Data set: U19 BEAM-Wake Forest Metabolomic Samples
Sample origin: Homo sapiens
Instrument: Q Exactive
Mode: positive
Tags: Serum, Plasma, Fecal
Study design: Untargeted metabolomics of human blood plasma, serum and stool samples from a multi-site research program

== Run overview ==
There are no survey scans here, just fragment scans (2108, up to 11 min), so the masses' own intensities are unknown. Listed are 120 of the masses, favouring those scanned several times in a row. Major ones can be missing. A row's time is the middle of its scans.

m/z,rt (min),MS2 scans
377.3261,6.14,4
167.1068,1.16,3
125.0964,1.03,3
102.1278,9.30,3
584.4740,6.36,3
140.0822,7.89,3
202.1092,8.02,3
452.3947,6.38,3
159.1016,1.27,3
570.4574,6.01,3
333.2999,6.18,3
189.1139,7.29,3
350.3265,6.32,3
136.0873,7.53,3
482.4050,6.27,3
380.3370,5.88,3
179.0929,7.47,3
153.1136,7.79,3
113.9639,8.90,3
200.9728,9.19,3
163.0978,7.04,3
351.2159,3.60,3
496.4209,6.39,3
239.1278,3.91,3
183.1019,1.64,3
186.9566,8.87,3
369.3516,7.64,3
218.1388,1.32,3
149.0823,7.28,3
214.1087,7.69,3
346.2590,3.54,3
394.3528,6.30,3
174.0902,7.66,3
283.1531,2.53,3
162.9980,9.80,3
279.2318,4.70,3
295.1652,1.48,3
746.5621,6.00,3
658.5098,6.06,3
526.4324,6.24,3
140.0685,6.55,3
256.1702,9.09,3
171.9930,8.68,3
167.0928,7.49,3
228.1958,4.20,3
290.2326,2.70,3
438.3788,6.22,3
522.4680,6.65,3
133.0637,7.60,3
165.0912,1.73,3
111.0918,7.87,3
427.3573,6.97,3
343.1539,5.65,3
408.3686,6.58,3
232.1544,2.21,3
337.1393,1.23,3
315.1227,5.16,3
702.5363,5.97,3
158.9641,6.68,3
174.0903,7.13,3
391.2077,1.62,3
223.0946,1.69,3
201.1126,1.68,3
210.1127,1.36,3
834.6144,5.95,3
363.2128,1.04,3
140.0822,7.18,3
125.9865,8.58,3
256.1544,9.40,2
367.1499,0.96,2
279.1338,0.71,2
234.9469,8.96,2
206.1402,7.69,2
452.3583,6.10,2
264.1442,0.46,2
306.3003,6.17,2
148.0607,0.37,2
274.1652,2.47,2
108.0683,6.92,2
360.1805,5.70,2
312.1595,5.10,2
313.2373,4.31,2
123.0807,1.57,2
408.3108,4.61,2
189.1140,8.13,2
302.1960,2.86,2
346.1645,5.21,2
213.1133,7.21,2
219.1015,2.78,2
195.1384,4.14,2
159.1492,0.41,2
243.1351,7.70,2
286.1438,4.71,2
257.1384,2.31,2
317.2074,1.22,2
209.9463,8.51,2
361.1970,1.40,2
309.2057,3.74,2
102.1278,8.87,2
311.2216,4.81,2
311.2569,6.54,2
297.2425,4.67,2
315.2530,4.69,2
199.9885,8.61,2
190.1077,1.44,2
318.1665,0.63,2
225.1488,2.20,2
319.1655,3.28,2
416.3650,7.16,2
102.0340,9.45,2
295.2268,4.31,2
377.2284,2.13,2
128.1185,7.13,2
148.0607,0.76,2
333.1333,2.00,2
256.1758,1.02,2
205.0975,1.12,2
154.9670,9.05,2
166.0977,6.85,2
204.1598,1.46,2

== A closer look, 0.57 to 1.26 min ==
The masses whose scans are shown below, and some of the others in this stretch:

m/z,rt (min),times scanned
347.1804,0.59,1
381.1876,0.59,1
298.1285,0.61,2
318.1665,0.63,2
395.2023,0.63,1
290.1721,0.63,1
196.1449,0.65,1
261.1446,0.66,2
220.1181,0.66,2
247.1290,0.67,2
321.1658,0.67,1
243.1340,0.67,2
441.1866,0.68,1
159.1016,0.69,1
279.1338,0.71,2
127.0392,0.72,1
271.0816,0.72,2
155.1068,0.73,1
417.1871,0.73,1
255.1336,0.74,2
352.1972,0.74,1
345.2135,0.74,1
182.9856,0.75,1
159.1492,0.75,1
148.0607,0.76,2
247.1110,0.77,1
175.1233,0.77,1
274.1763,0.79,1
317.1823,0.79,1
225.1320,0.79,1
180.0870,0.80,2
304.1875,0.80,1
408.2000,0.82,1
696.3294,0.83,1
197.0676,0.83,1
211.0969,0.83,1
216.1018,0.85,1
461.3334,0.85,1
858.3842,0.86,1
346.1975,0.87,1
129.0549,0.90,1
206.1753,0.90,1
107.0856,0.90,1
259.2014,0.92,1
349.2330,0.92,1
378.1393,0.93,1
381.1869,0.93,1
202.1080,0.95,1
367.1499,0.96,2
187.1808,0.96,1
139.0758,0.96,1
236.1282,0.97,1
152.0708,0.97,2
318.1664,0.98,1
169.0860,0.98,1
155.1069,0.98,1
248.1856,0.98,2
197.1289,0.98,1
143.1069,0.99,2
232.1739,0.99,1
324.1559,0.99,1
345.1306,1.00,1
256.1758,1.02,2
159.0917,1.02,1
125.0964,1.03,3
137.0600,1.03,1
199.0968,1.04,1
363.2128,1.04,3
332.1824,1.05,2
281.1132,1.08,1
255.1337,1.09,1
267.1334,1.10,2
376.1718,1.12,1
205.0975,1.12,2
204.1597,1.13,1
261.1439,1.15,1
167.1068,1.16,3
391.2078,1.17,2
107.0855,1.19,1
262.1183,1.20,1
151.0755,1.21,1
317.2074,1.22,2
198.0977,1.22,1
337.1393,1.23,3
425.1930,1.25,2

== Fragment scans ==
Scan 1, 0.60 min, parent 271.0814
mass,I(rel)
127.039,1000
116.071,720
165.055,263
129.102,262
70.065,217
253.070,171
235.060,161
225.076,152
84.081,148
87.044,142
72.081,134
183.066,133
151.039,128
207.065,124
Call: Mass differences fit H2O to 253.070, 2 H2O to 235.060, CH2O2 to 225.076, CH2O2 + H2O to 207.065. By mass alone: 127.039 C6H7O3+, 116.071 C5H10NO2+, 87.044 C4H7O2+, 84.081 C5H10N+, 70.065 C4H8N+. No formula scored well. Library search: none.

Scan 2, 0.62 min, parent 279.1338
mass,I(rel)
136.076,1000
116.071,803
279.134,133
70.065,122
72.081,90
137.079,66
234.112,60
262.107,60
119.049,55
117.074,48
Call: Neutral formula C14H18N2O4 ([M+H]+); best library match tyrosyl-proline, SMILES Oc1ccc(CC(N)C(=O)N2CCCC2C(=O)O)cc1.

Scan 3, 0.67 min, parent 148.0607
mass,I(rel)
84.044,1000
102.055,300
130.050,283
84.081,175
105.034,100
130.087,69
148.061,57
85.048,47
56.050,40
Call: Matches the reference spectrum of glutamic acid. Formula C5H9NO4, ion [M+H]+, structure O=C(O)C(N)CCC(=O)O.

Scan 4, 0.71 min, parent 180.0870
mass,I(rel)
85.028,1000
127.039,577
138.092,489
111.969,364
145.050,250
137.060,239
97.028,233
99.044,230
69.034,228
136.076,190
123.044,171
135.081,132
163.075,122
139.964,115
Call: Mass differences fit H2O + NH3 to 145.050. C6H14NO5+; most likely C6H10O5 as [M+NH4]+. No structure assigned. (p = 0.79).
Chance of each structure for C6H10O5 [M+NH4]+:
1,6-anhydro-b-glucose, OC1C2COC(O2)C(O)C1O, p=0.13
3,6-anhydro-galactose, OC1OC2COC(C1O)C2O, p=0.05
3-Deoxyglucosone, O=CC(=O)CC(O)C(O)CO, p=0.04
2,5-Anhydro-mannose, O=CC1OC(CO)C(O)C1O, p=0.04
O=CC(O)C(O)C1OC1CO, p=0.03
not listed, p=0.71

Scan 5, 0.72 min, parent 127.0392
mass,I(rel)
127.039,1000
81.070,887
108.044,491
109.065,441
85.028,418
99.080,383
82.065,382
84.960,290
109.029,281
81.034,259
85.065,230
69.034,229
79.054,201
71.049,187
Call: Mass differences fit H2O to 109.029, C2H2O to 85.028, CH2O2 to 81.034. Ion formula probably C6H7O3+.

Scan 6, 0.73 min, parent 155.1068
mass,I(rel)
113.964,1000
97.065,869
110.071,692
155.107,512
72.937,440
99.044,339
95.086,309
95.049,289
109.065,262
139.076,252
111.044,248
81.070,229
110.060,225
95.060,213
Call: Mass differences fit C2H6O to 109.065, C4H8 to 99.044, C2H4O2 to 95.086. C9H15O2+; most likely C9H14O2 as [M+H]+. No structure assigned. (p = 0.93)

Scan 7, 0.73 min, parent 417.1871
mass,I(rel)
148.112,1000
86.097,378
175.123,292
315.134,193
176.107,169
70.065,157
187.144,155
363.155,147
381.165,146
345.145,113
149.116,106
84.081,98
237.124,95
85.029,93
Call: Mass differences fit 2 H2O to 381.165, 3 H2O to 363.155. By mass alone: 148.112 C10H14N+, 86.097 C5H12N+, 85.029 C4H5O2+, 84.081 C5H10N+, 70.065 C4H8N+. Formula candidates: C18H29N2O9+ 0.89. If right, neutral C18H28N2O9, [M+H]+. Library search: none.

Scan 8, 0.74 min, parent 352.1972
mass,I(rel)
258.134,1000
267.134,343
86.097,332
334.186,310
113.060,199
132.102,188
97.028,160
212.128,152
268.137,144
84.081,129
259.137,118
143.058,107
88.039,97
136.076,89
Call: Mass differences fit H2O to 334.186. By mass alone: 132.102 C6H14NO2+, 113.060 C6H9O2+, 97.028 C5H5O2+, 86.097 C5H12N+, 84.081 C5H10N+. No formula scored well. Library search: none.

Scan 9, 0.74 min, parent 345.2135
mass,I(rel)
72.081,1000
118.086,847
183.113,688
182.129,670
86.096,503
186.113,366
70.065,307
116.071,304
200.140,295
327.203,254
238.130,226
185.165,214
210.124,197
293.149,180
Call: Mass differences fit H2O to 327.203. [M+H]+ of C15H28N4O5; a weak lead is Gln-Val-Val, CC(C)C(NC(=O)C(NC(=O)C(N)CCC(N)=O)C(C)C)C(=O)O or something close to it. (p = 0.51).
Chance of each structure for C15H28N4O5 [M+H]+:
Gln-Val-Val, CC(C)C(NC(=O)C(NC(=O)C(N)CCC(N)=O)C(C)C)C(=O)O, p=0.39
not listed, p=0.61

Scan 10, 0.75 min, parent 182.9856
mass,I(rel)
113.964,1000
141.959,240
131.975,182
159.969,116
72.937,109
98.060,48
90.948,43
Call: Likely inorganic or metal-containing ion. (p = 0.80)

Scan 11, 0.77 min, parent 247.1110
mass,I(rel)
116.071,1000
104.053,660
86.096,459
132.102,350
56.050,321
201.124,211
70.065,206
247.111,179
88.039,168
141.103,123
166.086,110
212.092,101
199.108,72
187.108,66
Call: [M+H]+ of C10H18N2O3S; a weak lead is Methionylproline, CSCCC(N)C(=O)N1CCCC1C(=O)O or something close to it. (p = 0.68)

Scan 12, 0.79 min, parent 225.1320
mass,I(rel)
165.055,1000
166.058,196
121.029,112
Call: Composition C12H18NO3+; not identified further. What was isolated is the M+1 isotope of that ion. (p = 0.91)

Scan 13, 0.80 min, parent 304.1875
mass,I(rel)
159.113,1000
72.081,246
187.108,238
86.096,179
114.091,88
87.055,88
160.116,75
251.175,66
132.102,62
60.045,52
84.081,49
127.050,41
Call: [M+H]+ of C13H25N3O5; a weak lead is Ser-Val-Val, CC(C)C(NC(=O)C(NC(=O)C(N)CO)C(C)C)C(=O)O or something close to it. (p = 0.63)

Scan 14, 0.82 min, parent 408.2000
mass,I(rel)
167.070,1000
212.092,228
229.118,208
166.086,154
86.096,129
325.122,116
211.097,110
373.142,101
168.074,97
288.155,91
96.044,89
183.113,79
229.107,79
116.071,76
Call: By mass alone: 116.071 C5H10NO2+, 96.044 C5H6NO+, 86.096 C5H12N+. No formula scored well. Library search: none.

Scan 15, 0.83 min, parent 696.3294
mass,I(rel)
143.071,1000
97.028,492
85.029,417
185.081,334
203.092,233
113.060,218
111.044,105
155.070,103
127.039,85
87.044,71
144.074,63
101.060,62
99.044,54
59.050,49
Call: C27H54NO19+; most likely C27H50O19 as [M+NH4]+. No structure assigned. (p = 0.81)

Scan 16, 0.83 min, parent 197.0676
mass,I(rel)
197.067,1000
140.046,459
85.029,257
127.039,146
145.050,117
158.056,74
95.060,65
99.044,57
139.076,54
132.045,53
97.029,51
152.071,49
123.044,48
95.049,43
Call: By mass alone: 145.050 C6H9O4+, 140.046 C5H6N3O2+, 139.076 C8H11O2+, 127.039 C6H7O3+, 95.060 C5H7N2+. No formula scored well. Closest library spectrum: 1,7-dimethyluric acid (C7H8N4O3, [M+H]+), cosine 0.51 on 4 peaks; too weak to name it.

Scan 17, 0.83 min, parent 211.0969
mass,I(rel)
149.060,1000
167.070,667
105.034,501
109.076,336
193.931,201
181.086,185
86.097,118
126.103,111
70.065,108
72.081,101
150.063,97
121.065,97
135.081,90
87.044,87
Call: Mass differences fit CH2O to 181.086. By mass alone: 135.081 C9H11O+, 121.065 C8H9O+, 109.076 C6H9N2+, 72.081 C4H10N+, 70.065 C4H8N+. No formula scored well. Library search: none.

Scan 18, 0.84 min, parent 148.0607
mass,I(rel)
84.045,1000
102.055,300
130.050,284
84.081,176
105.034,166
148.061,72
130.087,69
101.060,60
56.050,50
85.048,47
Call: C5H9NO4, [M+H]+: glutamic acid or an isomer (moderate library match). OC(=O)C(N)CCC(=O)O

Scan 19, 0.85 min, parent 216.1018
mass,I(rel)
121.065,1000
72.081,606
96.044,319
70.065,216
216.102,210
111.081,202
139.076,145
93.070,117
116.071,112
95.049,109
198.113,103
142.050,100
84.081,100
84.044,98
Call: Ion formula probably C13H14NO2+. (p = 0.70)

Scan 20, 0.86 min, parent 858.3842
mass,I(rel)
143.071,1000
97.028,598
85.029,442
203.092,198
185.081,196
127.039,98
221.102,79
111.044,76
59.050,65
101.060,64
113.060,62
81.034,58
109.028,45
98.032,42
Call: Ion formula probably C33H64NO24+. (p = 0.58)

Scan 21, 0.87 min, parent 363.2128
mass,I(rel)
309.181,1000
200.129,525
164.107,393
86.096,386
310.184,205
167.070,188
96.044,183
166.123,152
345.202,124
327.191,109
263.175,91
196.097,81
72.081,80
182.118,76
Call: C16H31N2O7+; most likely C16H30N2O7 as [M+H]+. No structure assigned. (p = 0.97)

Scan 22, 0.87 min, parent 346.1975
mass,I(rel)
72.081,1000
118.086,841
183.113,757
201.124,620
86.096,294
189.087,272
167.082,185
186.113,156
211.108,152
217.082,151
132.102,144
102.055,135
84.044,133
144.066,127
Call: [M+H]+ of C15H27N3O6; a weak lead is Glu-Val-Val, CC(C)C(NC(=O)C(NC(=O)C(N)CCC(=O)O)C(C)C)C(=O)O or something close to it. (p = 0.60)

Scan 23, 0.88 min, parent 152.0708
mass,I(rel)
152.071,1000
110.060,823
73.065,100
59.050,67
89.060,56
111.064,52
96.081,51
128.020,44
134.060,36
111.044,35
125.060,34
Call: Tentative: Acetaminophen (C8H9NO2, [M+H]+), CC(=O)Nc1ccc(O)cc1, or a close isomer. Ambiguous: 2-Acetamidophenol (CC(=O)Nc1ccccc1O) fits too.

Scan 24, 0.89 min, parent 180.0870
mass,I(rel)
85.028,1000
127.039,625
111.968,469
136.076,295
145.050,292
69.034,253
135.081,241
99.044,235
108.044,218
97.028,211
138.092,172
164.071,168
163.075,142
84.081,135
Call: Composition C6H14NO5+; not identified further. (p = 0.96)

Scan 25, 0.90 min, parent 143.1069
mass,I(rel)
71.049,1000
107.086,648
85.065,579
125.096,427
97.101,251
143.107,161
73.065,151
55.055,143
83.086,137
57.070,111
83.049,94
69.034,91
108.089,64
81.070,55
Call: Composition C8H15O2+; not identified further. (p = 1.00)

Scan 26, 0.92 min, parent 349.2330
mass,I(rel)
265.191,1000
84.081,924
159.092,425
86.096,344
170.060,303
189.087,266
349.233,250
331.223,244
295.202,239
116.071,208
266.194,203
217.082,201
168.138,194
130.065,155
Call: Mass differences fit H2O to 331.223, 3 H2O to 295.202. C16H33N2O6+; most likely C16H32N2O6 as [M+H]+. No structure assigned. A better scan would help confirm this. (p = 0.78)

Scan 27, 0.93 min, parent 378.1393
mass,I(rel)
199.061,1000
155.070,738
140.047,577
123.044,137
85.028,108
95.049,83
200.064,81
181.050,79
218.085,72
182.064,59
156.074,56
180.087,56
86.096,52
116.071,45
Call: Composition C15H24NO10+; not identified further. (p = 1.00)

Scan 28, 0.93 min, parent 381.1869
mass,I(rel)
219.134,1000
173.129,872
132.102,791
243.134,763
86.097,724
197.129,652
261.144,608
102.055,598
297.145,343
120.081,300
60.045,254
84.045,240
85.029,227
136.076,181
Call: C15H29N2O9+; most likely C15H28N2O9 as [M+H]+. No structure assigned. (p = 0.98)

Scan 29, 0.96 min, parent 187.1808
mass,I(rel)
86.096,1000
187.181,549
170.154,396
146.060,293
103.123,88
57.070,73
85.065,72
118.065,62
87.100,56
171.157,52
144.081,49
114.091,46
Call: C10H23N2O+; most likely C10H22N2O as [M+H]+. No structure assigned. (p = 0.99).
Chance of each structure for C10H22N2O [M+H]+:
C5:0 Cadaverine, CCCCC(=O)NCCCCCN (in silico), p=0.08
N-(5-aminopentyl)-3-methylbutanamide, CC(C)CC(=O)NCCCCCN (in silico), p=0.04
not listed, p=0.88

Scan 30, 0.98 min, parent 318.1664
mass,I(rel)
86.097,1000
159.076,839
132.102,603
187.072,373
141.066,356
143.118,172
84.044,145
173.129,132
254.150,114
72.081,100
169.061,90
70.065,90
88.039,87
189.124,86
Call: C13H24N3O6+; most likely C13H23N3O6 as [M+H]+. No structure assigned. (p = 0.96).
Chance of each structure for C13H23N3O6 [M+H]+:
Glu-Gly-Leu, CC(C)CC(NC(=O)CNC(=O)C(N)CCC(=O)O)C(=O)O, p=0.16
Glu-Gly-Ile, CCC(C)C(NC(=O)CNC(=O)C(N)CCC(=O)O)C(=O)O, p=0.08
not listed, p=0.76

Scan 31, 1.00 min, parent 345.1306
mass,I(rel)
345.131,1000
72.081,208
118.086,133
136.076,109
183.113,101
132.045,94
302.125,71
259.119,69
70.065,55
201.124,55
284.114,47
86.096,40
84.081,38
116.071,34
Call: Formula only (level 4): C15H16N6O4, [M+H]+.

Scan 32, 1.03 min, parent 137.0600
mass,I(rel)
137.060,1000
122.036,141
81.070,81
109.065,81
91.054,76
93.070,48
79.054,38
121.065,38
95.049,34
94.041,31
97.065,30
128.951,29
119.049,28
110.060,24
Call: Composition C8H9O2+; not identified further. Possibly formed in the source. (p = 0.99)

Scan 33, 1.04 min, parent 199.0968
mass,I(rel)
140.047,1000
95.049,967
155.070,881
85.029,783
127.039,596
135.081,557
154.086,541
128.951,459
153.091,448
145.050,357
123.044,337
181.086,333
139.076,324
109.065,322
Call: Formula only (level 4): C10H14O4, [M+H]+.

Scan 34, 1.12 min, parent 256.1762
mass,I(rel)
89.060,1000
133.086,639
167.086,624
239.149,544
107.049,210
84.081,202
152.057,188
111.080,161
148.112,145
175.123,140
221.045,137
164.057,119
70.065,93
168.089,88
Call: Composition C10H26NO6+; not identified further. (p = 0.99)

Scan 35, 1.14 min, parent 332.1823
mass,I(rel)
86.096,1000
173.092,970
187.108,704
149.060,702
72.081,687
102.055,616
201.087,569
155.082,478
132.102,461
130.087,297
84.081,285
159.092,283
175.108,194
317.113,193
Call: C14H26N3O6+; most likely C14H25N3O6 as [M+H]+. No structure assigned. (p = 0.96)

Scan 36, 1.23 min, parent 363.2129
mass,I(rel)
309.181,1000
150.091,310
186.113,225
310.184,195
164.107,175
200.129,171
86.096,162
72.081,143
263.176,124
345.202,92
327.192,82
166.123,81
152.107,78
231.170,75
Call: C16H31N2O7+; most likely C16H30N2O7 as [M+H]+. No structure assigned. (p = 0.85)

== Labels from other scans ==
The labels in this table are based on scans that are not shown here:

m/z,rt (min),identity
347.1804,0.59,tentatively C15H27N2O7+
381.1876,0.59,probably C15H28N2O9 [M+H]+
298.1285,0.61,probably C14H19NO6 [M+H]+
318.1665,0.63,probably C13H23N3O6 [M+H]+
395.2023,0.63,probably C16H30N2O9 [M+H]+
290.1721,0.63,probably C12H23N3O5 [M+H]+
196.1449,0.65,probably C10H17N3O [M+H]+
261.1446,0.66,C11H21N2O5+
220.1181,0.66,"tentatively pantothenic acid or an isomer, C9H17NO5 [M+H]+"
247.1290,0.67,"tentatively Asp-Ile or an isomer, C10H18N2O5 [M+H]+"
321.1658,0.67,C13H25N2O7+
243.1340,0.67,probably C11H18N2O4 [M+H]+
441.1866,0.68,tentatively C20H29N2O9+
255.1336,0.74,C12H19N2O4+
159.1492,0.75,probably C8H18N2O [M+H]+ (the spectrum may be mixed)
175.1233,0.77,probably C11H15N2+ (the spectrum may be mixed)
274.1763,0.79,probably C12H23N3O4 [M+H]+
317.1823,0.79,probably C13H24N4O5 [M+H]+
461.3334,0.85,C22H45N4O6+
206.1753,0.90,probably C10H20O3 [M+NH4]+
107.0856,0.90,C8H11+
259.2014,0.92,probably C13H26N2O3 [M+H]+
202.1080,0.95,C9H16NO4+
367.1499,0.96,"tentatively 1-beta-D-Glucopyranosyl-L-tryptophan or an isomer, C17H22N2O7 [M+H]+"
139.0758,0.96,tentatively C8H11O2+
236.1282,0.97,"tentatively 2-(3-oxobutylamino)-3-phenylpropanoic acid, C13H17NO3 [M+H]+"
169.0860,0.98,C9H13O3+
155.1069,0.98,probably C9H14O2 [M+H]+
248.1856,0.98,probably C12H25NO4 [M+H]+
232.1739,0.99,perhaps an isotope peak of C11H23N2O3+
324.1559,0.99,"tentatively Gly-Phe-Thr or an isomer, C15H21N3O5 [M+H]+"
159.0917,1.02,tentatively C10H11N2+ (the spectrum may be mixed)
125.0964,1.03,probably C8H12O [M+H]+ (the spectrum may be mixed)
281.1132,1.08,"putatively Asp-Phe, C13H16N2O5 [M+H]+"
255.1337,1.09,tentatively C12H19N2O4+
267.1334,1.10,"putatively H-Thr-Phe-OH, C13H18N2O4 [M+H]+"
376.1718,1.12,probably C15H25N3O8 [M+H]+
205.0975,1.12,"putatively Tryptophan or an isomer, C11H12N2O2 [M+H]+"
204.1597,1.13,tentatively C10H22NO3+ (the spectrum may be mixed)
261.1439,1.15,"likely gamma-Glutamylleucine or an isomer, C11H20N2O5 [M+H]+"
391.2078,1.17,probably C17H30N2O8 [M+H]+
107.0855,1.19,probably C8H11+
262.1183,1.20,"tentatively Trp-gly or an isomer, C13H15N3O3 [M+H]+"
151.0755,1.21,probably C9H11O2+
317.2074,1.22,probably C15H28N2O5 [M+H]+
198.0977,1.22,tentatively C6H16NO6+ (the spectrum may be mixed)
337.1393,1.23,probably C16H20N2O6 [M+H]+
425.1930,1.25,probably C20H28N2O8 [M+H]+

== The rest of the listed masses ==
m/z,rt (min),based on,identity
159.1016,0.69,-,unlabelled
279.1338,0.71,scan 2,"putatively tyrosyl-proline, C14H18N2O4 [M+H]+"
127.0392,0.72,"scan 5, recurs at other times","tentatively C6H7O3+ (perhaps background, or a peak's tail)"
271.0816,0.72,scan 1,unlabelled
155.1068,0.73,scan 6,probably C9H14O2 [M+H]+
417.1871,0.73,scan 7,unlabelled
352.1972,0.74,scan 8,unlabelled
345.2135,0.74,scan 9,"tentatively Gln-Val-Val or an isomer, C15H28N4O5 [M+H]+"
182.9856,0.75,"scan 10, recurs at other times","probably an inorganic or metal-containing ion (perhaps background, or a peak's tail)"
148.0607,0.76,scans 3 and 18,"putatively glutamic acid, C5H9NO4 [M+H]+"
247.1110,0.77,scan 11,"tentatively Methionylproline or an isomer, C10H18N2O3S [M+H]+"
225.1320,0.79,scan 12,perhaps an isotope peak of C12H18NO3+
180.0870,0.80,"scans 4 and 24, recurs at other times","probably C6H10O5 [M+NH4]+ (perhaps background, or a peak's tail)"
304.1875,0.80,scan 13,"tentatively Ser-Val-Val or an isomer, C13H25N3O5 [M+H]+"
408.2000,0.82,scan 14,unlabelled
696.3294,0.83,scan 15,probably C27H50O19 [M+NH4]+
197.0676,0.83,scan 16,unlabelled
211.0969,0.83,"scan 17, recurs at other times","unlabelled (perhaps background, or a peak's tail)"
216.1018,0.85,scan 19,tentatively C13H14NO2+
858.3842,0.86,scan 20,tentatively C33H64NO24+
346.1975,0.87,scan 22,"tentatively Glu-Val-Val or an isomer, C15H27N3O6 [M+H]+"
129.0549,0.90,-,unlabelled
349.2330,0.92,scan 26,probably C16H32N2O6 [M+H]+
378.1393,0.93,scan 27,C15H24NO10+
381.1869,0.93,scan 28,probably C15H28N2O9 [M+H]+
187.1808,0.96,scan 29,probably C10H22N2O [M+H]+
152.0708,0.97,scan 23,"tentatively Acetaminophen or an isomer, C8H9NO2 [M+H]+"
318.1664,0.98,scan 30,probably C13H23N3O6 [M+H]+
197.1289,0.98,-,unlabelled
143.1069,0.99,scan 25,C8H15O2+
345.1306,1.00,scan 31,probably C15H16N6O4 [M+H]+
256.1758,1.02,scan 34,C10H26NO6+
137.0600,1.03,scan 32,C8H9O2+
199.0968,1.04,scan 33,probably C10H14O4 [M+H]+
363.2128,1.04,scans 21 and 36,probably C16H30N2O7 [M+H]+
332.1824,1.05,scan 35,probably C14H25N3O6 [M+H]+
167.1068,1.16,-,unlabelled